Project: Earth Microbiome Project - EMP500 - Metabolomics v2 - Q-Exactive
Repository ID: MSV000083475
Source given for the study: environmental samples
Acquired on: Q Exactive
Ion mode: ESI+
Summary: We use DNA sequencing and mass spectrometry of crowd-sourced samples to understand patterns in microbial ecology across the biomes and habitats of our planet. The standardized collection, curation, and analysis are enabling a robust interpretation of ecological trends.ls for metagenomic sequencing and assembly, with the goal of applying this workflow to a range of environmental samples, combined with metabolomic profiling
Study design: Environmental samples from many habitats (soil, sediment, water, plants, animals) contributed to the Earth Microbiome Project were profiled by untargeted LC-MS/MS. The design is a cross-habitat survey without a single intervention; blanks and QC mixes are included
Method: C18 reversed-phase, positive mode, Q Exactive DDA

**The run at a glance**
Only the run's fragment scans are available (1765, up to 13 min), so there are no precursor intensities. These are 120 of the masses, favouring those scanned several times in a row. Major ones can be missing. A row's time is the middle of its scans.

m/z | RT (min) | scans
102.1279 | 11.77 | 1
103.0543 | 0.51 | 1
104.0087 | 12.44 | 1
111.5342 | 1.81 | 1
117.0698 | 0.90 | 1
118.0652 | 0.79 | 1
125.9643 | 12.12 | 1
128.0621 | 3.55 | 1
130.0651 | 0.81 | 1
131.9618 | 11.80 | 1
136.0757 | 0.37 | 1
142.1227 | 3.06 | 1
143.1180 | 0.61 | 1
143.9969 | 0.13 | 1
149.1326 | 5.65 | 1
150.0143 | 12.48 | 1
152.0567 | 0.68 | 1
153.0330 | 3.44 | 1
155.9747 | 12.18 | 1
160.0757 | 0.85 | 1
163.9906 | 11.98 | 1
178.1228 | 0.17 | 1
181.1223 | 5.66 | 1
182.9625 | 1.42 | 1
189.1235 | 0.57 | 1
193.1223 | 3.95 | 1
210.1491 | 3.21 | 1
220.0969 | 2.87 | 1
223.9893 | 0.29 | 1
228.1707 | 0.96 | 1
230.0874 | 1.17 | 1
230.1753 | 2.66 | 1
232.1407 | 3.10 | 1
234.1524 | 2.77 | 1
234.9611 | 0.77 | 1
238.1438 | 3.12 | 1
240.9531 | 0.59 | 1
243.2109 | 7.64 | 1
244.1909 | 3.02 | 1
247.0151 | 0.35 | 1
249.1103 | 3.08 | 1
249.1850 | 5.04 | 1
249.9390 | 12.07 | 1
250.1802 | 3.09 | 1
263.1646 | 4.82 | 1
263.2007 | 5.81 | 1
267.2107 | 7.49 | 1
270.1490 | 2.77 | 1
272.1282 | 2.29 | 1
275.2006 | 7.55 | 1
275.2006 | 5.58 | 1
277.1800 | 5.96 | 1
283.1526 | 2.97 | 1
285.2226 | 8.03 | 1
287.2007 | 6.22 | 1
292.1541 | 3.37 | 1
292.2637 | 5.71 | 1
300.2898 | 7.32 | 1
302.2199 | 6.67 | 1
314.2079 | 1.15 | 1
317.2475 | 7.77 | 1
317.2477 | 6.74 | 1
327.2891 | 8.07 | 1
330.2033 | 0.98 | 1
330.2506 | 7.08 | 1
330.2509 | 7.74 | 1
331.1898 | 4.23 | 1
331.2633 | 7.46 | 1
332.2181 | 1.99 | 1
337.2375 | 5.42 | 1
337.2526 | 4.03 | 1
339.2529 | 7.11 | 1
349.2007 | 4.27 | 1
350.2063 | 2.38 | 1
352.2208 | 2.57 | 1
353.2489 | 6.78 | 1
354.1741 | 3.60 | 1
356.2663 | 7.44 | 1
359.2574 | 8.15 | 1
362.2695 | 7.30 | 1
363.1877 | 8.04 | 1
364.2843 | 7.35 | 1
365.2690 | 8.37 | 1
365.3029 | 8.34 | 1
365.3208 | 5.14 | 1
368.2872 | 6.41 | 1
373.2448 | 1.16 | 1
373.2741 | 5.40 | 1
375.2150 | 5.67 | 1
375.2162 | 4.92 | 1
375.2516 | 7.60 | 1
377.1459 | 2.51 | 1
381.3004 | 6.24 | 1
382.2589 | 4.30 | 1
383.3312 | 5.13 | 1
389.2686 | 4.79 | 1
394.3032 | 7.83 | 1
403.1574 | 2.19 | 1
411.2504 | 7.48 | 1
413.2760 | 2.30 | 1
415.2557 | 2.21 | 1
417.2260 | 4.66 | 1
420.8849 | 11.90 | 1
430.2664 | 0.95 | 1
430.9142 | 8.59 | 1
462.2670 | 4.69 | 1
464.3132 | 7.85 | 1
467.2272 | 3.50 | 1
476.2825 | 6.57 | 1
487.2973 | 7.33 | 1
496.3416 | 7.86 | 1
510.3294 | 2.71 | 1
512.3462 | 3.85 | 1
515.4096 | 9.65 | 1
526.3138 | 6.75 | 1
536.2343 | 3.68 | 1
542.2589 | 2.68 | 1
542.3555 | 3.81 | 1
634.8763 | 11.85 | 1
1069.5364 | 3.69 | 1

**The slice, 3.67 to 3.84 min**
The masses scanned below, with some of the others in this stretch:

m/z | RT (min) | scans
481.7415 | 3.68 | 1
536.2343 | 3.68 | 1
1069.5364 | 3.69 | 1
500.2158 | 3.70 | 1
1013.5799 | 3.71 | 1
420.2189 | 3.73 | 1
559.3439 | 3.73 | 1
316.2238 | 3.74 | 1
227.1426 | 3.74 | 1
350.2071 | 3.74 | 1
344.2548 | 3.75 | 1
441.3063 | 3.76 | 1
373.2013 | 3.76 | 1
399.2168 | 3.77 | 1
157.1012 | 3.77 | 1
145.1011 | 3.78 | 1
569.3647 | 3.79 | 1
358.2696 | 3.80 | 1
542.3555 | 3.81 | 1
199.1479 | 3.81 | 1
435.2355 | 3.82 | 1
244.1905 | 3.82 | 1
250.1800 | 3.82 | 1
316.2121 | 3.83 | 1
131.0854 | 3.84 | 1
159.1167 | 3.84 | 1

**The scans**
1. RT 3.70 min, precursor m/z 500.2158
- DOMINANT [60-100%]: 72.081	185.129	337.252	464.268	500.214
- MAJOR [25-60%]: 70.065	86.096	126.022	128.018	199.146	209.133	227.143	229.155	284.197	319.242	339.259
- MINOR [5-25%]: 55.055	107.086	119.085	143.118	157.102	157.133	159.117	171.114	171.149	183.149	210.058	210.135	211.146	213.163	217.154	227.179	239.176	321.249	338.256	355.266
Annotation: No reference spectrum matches. No confident formula. Fragments with one fitting formula: 171.149 C9H19N2O+, 159.117 C12H15+, 157.133 C8H17N2O+, 157.102 C12H13+, 143.118 C7H15N2O+, 119.085 C9H11+, 107.086 C8H11+, 86.096 C5H12N+, 72.081 C4H10N+, 70.065 C4H8N+, 55.055 C4H7+.

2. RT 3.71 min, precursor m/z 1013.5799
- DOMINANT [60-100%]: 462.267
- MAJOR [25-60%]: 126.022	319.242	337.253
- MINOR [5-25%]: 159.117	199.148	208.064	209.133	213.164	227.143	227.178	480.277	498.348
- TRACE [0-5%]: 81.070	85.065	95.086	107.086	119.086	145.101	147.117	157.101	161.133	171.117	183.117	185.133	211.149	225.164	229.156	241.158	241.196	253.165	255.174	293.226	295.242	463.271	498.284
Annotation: Ion formula C52H89N2O13S2+; adduct and structure open. Another ion of the same compound would help confirm this. (p = 0.91).
Annotated peaks: m/z 126.022 C2H8NO3S+ | m/z 159.117 C12H15+ | m/z 199.148 C15H19+ | m/z 208.064 C7H14NO4S+ | m/z 211.149 C16H19+ | m/z 213.164 C16H21+ | m/z 227.143 C16H19O+ | m/z 241.196 C18H25+ | m/z 462.267 C26H40NO4S+

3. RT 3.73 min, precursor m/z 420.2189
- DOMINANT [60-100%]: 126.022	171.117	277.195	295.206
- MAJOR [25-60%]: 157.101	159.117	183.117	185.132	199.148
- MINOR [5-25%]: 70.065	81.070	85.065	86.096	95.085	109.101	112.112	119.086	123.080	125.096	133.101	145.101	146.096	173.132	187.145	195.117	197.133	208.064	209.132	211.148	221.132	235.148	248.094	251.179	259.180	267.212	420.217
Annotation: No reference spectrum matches. No confident formula. Fragments with one fitting formula: 173.132 C13H17+, 171.117 C13H15+, 159.117 C12H15+, 157.101 C12H13+, 146.096 C10H12N+, 145.101 C11H13+, 125.096 C8H13O+, 123.080 C8H11O+, 119.086 C9H11+, 112.112 C7H14N+, 109.101 C8H13+, 95.085 C7H11+, 86.096 C5H12N+, 85.065 C5H9O+, 81.070 C6H9+, 70.065 C4H8N+.

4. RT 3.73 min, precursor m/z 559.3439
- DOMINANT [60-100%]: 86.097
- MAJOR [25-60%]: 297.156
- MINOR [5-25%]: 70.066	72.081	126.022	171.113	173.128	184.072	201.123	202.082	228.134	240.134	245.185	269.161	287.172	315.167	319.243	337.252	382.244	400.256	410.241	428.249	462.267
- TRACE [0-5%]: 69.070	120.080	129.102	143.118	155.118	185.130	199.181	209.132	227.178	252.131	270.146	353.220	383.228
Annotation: Ion C25H47N6O8+, likely [M+H]+ of C25H46N6O8; structure open. (p = 0.97). Likely class: Carboxylic acids and derivatives.
Annotated peaks: m/z 70.066 C4H8N+ | m/z 72.081 C4H10N+ | m/z 86.097 C5H12N+ | m/z 143.118 C7H15N2O+ | m/z 155.118 C8H15N2O+ | m/z 171.113 C8H15N2O2+ | m/z 173.128 C8H17N2O2+ | m/z 184.072 C7H10N3O3+ | m/z 201.123 C9H17N2O3+ | m/z 202.082 C7H12N3O4+ | m/z 228.134 C10H18N3O3+ | m/z 240.134 C11H18N3O3+ | m/z 245.185 C12H25N2O3+ | m/z 269.161 C12H21N4O3+ | m/z 287.172 C12H23N4O4+ | m/z 297.156 C13H21N4O4+ | m/z 315.167 C13H23N4O5+ | m/z 400.256 C18H34N5O5+ | m/z 410.241 C19H32N5O5+ | m/z 428.249 C19H34N5O6+ | m/z 462.267 C20H38N4O8+•

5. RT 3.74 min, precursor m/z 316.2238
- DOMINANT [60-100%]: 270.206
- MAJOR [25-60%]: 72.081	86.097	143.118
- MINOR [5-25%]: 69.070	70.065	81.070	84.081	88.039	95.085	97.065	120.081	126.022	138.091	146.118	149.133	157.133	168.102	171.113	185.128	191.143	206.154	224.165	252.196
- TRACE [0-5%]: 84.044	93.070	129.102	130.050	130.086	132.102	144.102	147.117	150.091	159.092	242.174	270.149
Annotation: Ion C15H30N3O4+, likely [M+H]+ of C15H29N3O4; structure open. This scan alone may not settle the call. (p = 0.72).
Candidates for C15H29N3O4 [M+H]+, with the chance of each: 6% Ala-Ile-Ile, CCC(C)C(NC(=O)C(NC(=O)C(C)N)C(C)CC)C(=O)O | 4% Ala-Ile-Leu, CCC(C)C(NC(=O)C(C)N)C(=O)NC(CC(C)C)C(=O)O | 3% Ala-Leu-Ile, CCC(C)C(NC(=O)C(CC(C)C)NC(=O)C(C)N)C(=O)O | 87% none of these
Annotated peaks: m/z 69.070 C5H9+ | m/z 70.065 C4H8N+ | m/z 72.081 C4H10N+ | m/z 81.070 C6H9+ | m/z 84.044 C4H6NO+ | m/z 84.081 C5H10N+ | m/z 86.097 C5H12N+ | m/z 88.039 C3H6NO2+ | m/z 93.070 C7H9+ | m/z 95.085 C7H11+ | m/z 97.065 C6H9O+ | m/z 120.081 C8H10N+ | m/z 129.102 C6H13N2O+ | m/z 138.091 C8H12NO+ | m/z 143.118 C7H15N2O+ | m/z 144.102 C7H14NO2+ | m/z 146.118 C7H16NO2+ | m/z 149.133 C11H17+ | m/z 150.091 C9H12NO+ | m/z 157.133 C8H17N2O+ | m/z 168.102 C9H14NO2+ | m/z 171.113 C8H15N2O2+ | m/z 185.128 C9H17N2O2+ | m/z 191.143 C13H19O+ | m/z 206.154 C13H20NO+ | m/z 224.165 C13H22NO2+ (C2H8N2O2 lost) | m/z 242.174 C13H24NO3+ (C2H6N2O lost)

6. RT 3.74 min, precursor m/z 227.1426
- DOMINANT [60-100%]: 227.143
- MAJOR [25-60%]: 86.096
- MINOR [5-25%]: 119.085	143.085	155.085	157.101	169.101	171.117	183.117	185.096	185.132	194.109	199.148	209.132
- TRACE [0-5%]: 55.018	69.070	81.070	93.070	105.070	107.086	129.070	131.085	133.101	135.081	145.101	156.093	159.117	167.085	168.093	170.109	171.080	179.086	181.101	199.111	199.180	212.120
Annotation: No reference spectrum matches. No confident formula. Neutral losses: H2O to 209.132, CO to 199.148, C2H2O to 185.132, C3H6 to 185.096. Fragments with one fitting formula: 171.117 C13H15+, 171.080 C12H11O+, 169.101 C13H13+, 157.101 C12H13+, 155.085 C12H11+, 145.101 C11H13+, 143.085 C11H11+, 119.085 C9H11+.

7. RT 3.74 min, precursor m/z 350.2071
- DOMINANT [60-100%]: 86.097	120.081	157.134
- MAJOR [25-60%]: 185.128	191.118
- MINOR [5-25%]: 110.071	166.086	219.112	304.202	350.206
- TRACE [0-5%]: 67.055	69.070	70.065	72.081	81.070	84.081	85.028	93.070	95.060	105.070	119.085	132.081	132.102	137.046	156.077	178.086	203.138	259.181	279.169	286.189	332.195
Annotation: Ion C18H28N3O4+, likely [M+H]+ of C18H27N3O4; structure open. (p = 0.97).
Candidates for C18H27N3O4 [M+H]+, with the chance of each: 16% Ala-Phe-Leu, CC(C)CC(NC(=O)C(Cc1ccccc1)NC(=O)C(C)N)C(=O)O | 12% Ala-Phe-Ile, CCC(C)C(NC(=O)C(Cc1ccccc1)NC(=O)C(C)N)C(=O)O | 72% none of these
Annotated peaks: m/z 86.097 C5H12N+ | m/z 110.071 C5H8N3+ | m/z 120.081 C8H10N+ | m/z 157.134 C8H17N2O+ | m/z 166.086 C9H12NO2+ | m/z 185.128 C9H17N2O2+ | m/z 191.118 C11H15N2O+ | m/z 219.112 C12H15N2O2+ | m/z 279.169 C15H23N2O3+ (C3H5NO lost) | m/z 304.202 C17H26N3O2+ (CH2O2 lost) | m/z 350.206 C18H28N3O4+ (precursor)

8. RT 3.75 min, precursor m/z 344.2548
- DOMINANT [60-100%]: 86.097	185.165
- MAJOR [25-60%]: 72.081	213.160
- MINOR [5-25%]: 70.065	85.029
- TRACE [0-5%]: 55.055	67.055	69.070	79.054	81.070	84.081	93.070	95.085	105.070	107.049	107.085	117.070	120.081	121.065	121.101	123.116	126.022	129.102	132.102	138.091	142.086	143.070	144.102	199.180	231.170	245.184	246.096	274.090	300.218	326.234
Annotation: Ion C17H34N3O4+, likely [M+H]+ of C17H33N3O4; structure open. (p = 0.97). Likely class: Polypeptides.
Candidates for C17H33N3O4 [M+H]+, with the chance of each: 6% Val-Ile-Ile, CCC(C)C(NC(=O)C(NC(=O)C(N)C(C)C)C(C)CC)C(=O)O | 4% Val-Ile-Leu, CCC(C)C(NC(=O)C(N)C(C)C)C(=O)NC(CC(C)C)C(=O)O | 3% Val-Leu-Ile, CCC(C)C(NC(=O)C(CC(C)C)NC(=O)C(N)C(C)C)C(=O)O | 87% none of these
Annotated peaks: m/z 70.065 C4H8N+ | m/z 72.081 C4H10N+ | m/z 85.029 C4H5O2+ | m/z 86.097 C5H12N+ | m/z 132.102 C6H14NO2+ | m/z 185.165 C10H21N2O+ | m/z 213.160 C11H21N2O2+ | m/z 231.170 C11H23N2O3+

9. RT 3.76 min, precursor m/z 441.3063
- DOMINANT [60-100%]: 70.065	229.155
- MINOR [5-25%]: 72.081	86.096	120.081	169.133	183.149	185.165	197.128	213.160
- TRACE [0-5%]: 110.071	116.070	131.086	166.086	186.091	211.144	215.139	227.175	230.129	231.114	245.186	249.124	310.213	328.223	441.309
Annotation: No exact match. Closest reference: diprotin A, CCC(C)C(N)C(=O)N1CCCC1C(=O)NC(C(=O)O)C(C)CC ([M+H]+ 342.2387), shifted by +99.0684 (+C5H9NO). Ion C22H41N4O5+, neutral C22H40N4O5. Suggests a valine-size residue added. The formula is firmer than the structure.
Annotated peaks: m/z 70.065 C4H8N+ | m/z 72.081 C4H10N+ | m/z 86.096 C5H12N+ | m/z 116.070 C5H10NO2+ | m/z 169.133 C9H17N2O+ | m/z 183.149 C10H19N2O+ | m/z 185.165 C10H21N2O+ | m/z 197.128 C10H17N2O2+ | m/z 211.144 C11H19N2O2+ | m/z 215.139 C10H19N2O3+ | m/z 229.155 C11H21N2O3+ | m/z 310.213 C16H28N3O3+ | m/z 328.223 C16H30N3O4+ | m/z 441.309 C22H41N4O5+ (precursor)

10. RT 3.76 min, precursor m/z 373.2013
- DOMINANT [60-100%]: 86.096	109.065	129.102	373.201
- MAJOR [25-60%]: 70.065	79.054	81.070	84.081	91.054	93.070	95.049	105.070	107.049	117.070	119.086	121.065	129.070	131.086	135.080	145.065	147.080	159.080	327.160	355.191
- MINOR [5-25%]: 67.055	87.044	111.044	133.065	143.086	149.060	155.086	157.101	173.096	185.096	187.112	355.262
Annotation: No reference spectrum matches. Candidate ion formulas, none certain: C23H25N4O+ 0.36. Neutral losses: H2O to 355.191, C2H6O to 327.160. Fragments with one fitting formula: 157.101 C12H13+, 155.086 C12H11+, 143.086 C11H11+, 135.080 C9H11O+, 129.102 C6H13N2O+, 129.070 C10H9+, 121.065 C8H9O+, 119.086 C9H11+, 117.070 C9H9+, 111.044 C6H7O2+, 109.065 C7H9O+, 107.049 C7H7O+, 105.070 C8H9+, 95.049 C6H7O+, 93.070 C7H9+, 91.054 C7H7+, 87.044 C4H7O2+, 86.096 C5H12N+, 84.081 C5H10N+, 81.070 C6H9+, 79.054 C6H7+, 70.065 C4H8N+, 67.055 C5H7+.

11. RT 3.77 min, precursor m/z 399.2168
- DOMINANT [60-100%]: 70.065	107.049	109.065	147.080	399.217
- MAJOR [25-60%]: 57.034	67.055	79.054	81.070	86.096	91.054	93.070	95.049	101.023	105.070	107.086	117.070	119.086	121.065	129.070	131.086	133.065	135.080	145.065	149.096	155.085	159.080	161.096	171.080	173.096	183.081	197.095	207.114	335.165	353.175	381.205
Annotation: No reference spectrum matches. No confident formula. Neutral losses: H2O to 381.205, C2H6O to 353.175. Fragments with one fitting formula: 155.085 C12H11+, 149.096 C10H13O+, 135.080 C9H11O+, 129.070 C10H9+, 121.065 C8H9O+, 119.086 C9H11+, 117.070 C9H9+, 109.065 C7H9O+, 107.086 C8H11+, 107.049 C7H7O+, 105.070 C8H9+, 101.023 C4H5O3+, 95.049 C6H7O+, 93.070 C7H9+, 91.054 C7H7+, 86.096 C5H12N+, 81.070 C6H9+, 79.054 C6H7+, 70.065 C4H8N+, 67.055 C5H7+.

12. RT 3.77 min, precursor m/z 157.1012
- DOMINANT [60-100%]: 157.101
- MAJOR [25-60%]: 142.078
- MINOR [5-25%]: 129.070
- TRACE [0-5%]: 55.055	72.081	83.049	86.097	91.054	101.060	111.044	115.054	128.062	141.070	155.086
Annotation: Ion formula C12H13+; adduct and structure open. (p = 1.00).
Annotated peaks: m/z 129.070 C10H9+ (C2H4 lost) | m/z 141.070 C11H9+ (CH4 lost) | m/z 142.078 C11H10+• | m/z 157.101 C12H13+ (precursor)

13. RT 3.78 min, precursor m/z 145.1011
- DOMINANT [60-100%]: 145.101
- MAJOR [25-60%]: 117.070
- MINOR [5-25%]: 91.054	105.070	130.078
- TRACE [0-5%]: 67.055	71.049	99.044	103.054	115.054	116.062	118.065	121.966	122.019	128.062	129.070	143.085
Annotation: Ion formula C11H13+; adduct and structure open. (p = 1.00).
Annotated peaks: m/z 91.054 C7H7+ (C4H6 lost) | m/z 103.054 C8H7+ (C3H6 lost) | m/z 105.070 C8H9+ (C3H4 lost) | m/z 115.054 C9H7+ (C2H6 lost) | m/z 117.070 C9H9+ (C2H4 lost) | m/z 129.070 C10H9+ (CH4 lost) | m/z 130.078 C10H10+• | m/z 145.101 C11H13+ (precursor)

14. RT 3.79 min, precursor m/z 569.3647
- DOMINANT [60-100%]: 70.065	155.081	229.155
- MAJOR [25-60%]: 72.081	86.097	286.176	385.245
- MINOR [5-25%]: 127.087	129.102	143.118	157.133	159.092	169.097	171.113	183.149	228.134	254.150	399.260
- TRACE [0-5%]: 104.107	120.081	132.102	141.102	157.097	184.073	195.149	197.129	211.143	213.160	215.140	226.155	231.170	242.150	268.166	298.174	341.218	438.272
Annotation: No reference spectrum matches. No confident formula. Fragments with one fitting formula: 171.113 C8H15N2O2+, 169.097 C8H13N2O2+, 159.092 C10H11N2+, 157.133 C8H17N2O+, 155.081 C7H11N2O2+, 143.118 C7H15N2O+, 129.102 C6H13N2O+, 127.087 C6H11N2O+, 86.097 C5H12N+, 72.081 C4H10N+, 70.065 C4H8N+.

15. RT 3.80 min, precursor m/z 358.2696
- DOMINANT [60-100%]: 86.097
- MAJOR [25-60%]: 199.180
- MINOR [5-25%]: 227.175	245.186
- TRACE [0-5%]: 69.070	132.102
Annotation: Ion C18H36N3O4+, likely [M+H]+ of C18H35N3O4; structure open. (p = 0.99).
Candidates for C18H35N3O4 [M+H]+, with the chance of each: 15% Leu-leu-leu, CC(C)CC(N)C(=O)NC(CC(C)C)C(=O)NC(CC(C)C)C(=O)O | 4% Ile-Ile-Ile, CCC(C)C(N)C(=O)NC(C(=O)NC(C(=O)O)C(C)CC)C(C)CC | 81% none of these
Annotated peaks: m/z 86.097 C5H12N+ | m/z 199.180 C11H23N2O+ | m/z 227.175 C12H23N2O2+ | m/z 245.186 C12H25N2O3+

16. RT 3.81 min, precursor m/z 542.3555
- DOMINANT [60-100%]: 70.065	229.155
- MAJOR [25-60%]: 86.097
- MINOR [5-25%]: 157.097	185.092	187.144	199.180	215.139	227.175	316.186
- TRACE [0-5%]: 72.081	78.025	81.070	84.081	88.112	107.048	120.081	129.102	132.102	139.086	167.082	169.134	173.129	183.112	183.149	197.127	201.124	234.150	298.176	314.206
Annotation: Ion C26H48N5O7+, likely [M+H]+ of C26H47N5O7; structure open. (p = 0.94). Likely class: Polypeptides.
Annotated peaks: m/z 70.065 C4H8N+ | m/z 72.081 C4H10N+ | m/z 86.097 C5H12N+ | m/z 120.081 C8H10N+ | m/z 157.097 C7H13N2O2+ | m/z 185.092 C8H13N2O3+ | m/z 187.144 C9H19N2O2+ | m/z 199.180 C11H23N2O+ | m/z 215.139 C10H19N2O3+ | m/z 227.175 C12H23N2O2+ | m/z 229.155 C11H21N2O3+ | m/z 298.176 C14H24N3O4+ | m/z 316.186 C14H26N3O5+

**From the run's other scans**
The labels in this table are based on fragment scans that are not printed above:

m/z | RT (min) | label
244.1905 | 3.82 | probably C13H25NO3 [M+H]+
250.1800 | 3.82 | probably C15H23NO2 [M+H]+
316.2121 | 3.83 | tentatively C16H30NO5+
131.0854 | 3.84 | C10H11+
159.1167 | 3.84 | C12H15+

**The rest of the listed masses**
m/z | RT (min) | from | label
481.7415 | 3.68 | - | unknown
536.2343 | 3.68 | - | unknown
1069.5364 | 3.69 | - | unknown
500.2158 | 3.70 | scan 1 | unknown
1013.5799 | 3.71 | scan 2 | probably C52H89N2O13S2+
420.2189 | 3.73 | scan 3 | unknown
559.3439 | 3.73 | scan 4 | probably C25H46N6O8 [M+H]+
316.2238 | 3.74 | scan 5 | probably C15H29N3O4 [M+H]+
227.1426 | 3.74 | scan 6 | unknown
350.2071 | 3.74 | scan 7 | probably C18H27N3O4 [M+H]+
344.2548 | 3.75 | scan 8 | probably C17H33N3O4 [M+H]+
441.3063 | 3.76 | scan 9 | probably C22H40N4O5 [M+H]+
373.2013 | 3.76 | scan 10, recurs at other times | unknown (perhaps background, or a peak's tail)
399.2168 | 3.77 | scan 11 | unknown
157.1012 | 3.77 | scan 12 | C12H13+
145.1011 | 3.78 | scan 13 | C11H13+
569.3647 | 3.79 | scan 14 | unknown
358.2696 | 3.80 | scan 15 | probably C18H35N3O4 [M+H]+
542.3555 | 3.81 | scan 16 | probably C26H47N5O7 [M+H]+
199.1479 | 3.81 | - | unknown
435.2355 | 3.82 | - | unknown